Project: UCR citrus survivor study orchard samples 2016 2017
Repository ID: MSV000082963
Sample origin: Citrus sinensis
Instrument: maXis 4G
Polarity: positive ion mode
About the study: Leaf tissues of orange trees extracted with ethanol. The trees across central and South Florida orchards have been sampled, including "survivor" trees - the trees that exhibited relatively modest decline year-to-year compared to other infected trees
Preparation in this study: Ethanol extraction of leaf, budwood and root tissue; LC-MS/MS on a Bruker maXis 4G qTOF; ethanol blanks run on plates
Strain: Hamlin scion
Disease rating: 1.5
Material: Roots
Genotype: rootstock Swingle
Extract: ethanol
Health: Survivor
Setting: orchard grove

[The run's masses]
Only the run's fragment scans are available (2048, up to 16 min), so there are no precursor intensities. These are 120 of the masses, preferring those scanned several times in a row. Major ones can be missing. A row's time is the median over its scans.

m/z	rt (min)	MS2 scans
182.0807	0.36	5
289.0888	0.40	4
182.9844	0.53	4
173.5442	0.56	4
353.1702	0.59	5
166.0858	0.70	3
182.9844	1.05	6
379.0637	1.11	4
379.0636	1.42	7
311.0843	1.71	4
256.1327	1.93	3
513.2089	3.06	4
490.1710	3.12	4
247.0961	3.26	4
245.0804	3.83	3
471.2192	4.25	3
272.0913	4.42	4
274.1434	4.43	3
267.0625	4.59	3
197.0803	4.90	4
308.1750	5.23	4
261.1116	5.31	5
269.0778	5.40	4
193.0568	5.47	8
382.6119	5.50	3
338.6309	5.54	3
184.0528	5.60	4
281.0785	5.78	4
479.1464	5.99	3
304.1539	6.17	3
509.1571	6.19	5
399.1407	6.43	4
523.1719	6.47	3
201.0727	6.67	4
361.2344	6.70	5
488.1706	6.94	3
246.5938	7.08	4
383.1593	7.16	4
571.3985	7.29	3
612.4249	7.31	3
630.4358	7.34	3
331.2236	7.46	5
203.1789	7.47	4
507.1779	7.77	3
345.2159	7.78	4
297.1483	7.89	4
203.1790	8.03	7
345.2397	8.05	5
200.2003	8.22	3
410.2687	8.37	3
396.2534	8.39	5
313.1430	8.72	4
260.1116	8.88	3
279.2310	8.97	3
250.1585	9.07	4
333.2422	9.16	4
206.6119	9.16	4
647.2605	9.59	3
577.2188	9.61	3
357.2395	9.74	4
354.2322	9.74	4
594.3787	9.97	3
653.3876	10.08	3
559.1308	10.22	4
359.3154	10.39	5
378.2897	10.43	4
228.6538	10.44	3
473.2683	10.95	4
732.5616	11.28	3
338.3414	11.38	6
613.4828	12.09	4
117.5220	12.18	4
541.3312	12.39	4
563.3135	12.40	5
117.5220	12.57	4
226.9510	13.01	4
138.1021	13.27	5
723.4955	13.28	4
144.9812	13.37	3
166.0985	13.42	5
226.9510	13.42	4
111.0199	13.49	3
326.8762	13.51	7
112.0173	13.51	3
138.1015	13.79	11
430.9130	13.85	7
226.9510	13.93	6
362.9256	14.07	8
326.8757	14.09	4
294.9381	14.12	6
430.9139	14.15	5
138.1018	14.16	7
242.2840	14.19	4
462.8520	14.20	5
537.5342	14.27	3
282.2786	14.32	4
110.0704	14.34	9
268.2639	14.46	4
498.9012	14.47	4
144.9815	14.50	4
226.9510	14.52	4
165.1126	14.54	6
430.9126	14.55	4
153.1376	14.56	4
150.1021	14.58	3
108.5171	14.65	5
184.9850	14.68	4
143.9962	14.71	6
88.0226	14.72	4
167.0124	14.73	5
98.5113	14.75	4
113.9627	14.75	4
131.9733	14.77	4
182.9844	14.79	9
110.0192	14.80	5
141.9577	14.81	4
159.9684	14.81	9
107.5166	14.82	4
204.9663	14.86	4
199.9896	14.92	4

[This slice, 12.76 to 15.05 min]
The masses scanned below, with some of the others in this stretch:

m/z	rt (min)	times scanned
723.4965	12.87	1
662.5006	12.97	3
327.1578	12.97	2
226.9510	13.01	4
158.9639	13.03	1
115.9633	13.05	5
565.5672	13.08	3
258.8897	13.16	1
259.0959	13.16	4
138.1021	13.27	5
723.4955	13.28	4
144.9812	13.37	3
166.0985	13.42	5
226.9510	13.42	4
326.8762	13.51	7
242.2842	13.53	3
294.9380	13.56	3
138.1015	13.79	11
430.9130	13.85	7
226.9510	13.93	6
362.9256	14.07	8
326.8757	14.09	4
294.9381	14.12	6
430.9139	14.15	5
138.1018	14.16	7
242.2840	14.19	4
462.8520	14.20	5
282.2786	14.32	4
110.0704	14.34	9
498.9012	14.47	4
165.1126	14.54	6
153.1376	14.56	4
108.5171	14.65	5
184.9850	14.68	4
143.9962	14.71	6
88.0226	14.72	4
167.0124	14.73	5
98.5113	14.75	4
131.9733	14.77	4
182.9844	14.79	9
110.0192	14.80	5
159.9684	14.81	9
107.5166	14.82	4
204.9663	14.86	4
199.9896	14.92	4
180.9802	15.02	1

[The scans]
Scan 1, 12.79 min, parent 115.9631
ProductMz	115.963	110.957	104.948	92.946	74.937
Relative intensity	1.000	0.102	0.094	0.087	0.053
Reads as inorganic or metal-containing ion. A better scan would help confirm this.

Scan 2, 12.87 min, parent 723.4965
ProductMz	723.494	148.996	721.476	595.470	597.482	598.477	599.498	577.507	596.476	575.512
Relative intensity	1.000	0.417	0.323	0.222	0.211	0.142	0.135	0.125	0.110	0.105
Best ion formula, uncertain: C41H72O8P+. The call may need more than this one scan.

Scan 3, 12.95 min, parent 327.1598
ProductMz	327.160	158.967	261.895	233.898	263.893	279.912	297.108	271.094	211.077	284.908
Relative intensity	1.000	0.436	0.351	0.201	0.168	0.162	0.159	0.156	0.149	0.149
Best ion formula, uncertain: C20H23O4+. A better scan would help confirm this. Much of the strong signal is not assigned to this ion.

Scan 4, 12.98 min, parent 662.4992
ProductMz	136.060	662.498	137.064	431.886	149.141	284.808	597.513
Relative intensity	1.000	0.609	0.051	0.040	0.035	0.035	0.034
Best ion formula, uncertain: C40H64N5O3+. A better scan would help confirm this.
Candidates for C40H63N5O3 [M+H]+, with the chance of each:
  0.24 adenosylhopane, CC(CCC1OC(n2cnc3c(N)ncnc32)C(O)C1O)C1CCC2(C)C1CCC1(C)C2CCC2C3(C)CCCC(C)(C)C3CCC21C
  0.09 CC(CCC1OC(n2cnc3c(N)ncnc32)C(O)C1O)C1CC2CCC3(C)C(CCC4C5(C)CCCC(C)(C)C5CCC43C)C2(C)C1
  0.67 other

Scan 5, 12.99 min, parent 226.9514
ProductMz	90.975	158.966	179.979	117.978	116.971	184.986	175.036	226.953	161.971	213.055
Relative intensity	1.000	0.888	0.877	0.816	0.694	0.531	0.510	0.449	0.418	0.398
Reads as salt cluster ion. A better scan would help confirm this.

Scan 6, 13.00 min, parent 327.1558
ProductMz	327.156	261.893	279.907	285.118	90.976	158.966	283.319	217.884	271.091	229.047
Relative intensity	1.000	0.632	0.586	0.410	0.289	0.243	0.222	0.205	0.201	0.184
Best ion formula, uncertain: C20H23O4+. A better scan would help confirm this. Much of the strong signal is not assigned to this ion.

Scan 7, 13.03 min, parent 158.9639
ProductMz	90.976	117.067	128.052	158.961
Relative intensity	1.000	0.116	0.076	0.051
Reads as salt cluster ion. A better scan would help confirm this.

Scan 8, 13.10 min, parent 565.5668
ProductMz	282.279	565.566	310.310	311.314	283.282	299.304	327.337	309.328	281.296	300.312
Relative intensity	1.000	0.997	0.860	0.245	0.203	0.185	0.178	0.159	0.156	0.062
Assigned ions: 327.337 C20H43N2O+, 310.310 C20H40NO+, 309.328 C20H41N2+, 299.304 C18H39N2O+, 282.279 C18H36NO+, 281.296 C18H37N2+. [M+H]+ of C36H72N2O2; probably N-[2-(hexadecanoylamino)ethyl]octadecanamide, CCCCCCCCCCCCCCCCCC(=O)NCCNC(=O)CCCCCCCCCCCCCCC or a near isomer.

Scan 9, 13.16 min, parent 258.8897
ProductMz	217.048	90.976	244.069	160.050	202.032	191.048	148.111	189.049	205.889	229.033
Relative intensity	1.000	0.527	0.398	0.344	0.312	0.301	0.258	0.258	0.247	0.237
Likely salt cluster ion: CH5O4Cl2Na3K+. A better scan would help confirm this.

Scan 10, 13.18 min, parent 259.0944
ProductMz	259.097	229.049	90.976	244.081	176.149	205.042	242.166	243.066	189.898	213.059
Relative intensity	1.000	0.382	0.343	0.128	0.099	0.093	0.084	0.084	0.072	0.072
Composition C15H15O4+; not identified further. A better scan would help confirm this.

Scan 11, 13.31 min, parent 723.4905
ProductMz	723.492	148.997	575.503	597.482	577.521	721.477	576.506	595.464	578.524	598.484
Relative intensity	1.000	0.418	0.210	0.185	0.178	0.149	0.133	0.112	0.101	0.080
Tentatively 1-palmitoyl-2-linoleoyl-glycero-3-phosphoethanol, CCCCCC=CCC=CCCCCCCCC(=O)OC(COC(=O)CCCCCCCCCCCCCCC)COP(=O)(O)OCC or a related isomer (C39H73O8P, [M+Na]+).
Candidates for C39H73O8P [M+Na]+, with the chance of each:
  0.43 1-palmitoyl-2-linoleoyl-glycero-3-phosphoethanol, CCCCCC=CCC=CCCCCCCCC(=O)OC(COC(=O)CCCCCCCCCCCCCCC)COP(=O)(O)OCC
  0.03 CCCCCC=CCC=CCCCCCCCC(=O)OC(COC(=O)C(C)CCCCCCCCCCCCC)COP(=O)(O)OCC
  0.54 other

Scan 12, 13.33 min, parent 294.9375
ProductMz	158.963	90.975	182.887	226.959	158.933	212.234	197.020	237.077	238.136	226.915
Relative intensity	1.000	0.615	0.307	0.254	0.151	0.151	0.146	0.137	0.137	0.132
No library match. No formula scored well.

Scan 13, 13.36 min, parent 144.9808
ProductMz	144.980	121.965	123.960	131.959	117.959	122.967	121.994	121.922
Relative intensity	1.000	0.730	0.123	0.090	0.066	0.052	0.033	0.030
Reads as inorganic or metal-containing ion.

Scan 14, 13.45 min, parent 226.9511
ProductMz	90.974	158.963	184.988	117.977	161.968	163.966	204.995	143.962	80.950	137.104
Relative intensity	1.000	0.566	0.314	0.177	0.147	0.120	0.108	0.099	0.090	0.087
Reads as salt cluster ion. A better scan would help confirm this.

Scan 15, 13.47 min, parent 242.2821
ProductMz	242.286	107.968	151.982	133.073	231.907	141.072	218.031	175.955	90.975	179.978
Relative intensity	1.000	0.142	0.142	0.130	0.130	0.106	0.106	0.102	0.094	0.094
Best ion formula, uncertain: C16H36N+. A better scan would help confirm this.

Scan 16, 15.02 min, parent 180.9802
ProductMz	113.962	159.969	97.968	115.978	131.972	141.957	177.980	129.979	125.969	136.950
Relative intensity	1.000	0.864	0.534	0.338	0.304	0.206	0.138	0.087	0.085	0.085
Reads as inorganic or metal-containing ion.

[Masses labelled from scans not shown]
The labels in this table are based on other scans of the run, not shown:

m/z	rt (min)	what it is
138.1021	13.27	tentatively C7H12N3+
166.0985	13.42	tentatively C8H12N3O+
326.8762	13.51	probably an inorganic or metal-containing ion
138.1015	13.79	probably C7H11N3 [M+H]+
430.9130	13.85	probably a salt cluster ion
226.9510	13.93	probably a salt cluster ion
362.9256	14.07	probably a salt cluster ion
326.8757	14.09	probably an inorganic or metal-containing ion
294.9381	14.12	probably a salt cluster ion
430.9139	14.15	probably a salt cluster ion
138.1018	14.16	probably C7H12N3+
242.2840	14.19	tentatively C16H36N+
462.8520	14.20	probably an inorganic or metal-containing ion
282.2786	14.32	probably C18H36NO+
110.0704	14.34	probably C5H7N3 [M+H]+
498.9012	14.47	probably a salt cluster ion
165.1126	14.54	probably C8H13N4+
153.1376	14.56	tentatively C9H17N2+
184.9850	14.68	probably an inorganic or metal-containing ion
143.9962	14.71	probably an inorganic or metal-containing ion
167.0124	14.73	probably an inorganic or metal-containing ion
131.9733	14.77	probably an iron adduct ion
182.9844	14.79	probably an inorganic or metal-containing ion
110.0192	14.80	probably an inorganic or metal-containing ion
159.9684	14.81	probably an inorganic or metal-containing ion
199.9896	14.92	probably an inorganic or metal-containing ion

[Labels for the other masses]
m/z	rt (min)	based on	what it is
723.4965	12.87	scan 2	tentatively C41H72O8P+
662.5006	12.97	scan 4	tentatively C40H64N5O3+
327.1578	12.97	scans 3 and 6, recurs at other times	tentatively C20H23O4+ (the spectrum may be mixed) (perhaps background, or a peak's tail)
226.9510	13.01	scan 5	probably a salt cluster ion
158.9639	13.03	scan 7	probably a salt cluster ion
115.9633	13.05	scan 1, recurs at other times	probably an inorganic or metal-containing ion (perhaps background, or a peak's tail)
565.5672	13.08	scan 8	likely N-[2-(hexadecanoylamino)ethyl]octadecanamide or an isomer, C36H72N2O2 [M+H]+, usually a lab contaminant
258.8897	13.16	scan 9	probably a salt cluster ion
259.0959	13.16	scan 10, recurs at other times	probably C15H15O4+ (perhaps background, or a peak's tail)
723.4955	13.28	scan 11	tentatively 1-palmitoyl-2-linoleoyl-glycero-3-phosphoethanol or an isomer, C39H73O8P [M+Na]+
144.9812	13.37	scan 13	probably an inorganic or metal-containing ion
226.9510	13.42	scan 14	probably a salt cluster ion
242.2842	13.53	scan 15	tentatively C16H36N+
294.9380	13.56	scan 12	unknown
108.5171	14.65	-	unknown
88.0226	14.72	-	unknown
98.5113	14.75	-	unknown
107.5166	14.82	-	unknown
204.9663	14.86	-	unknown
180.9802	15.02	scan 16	probably an inorganic or metal-containing ion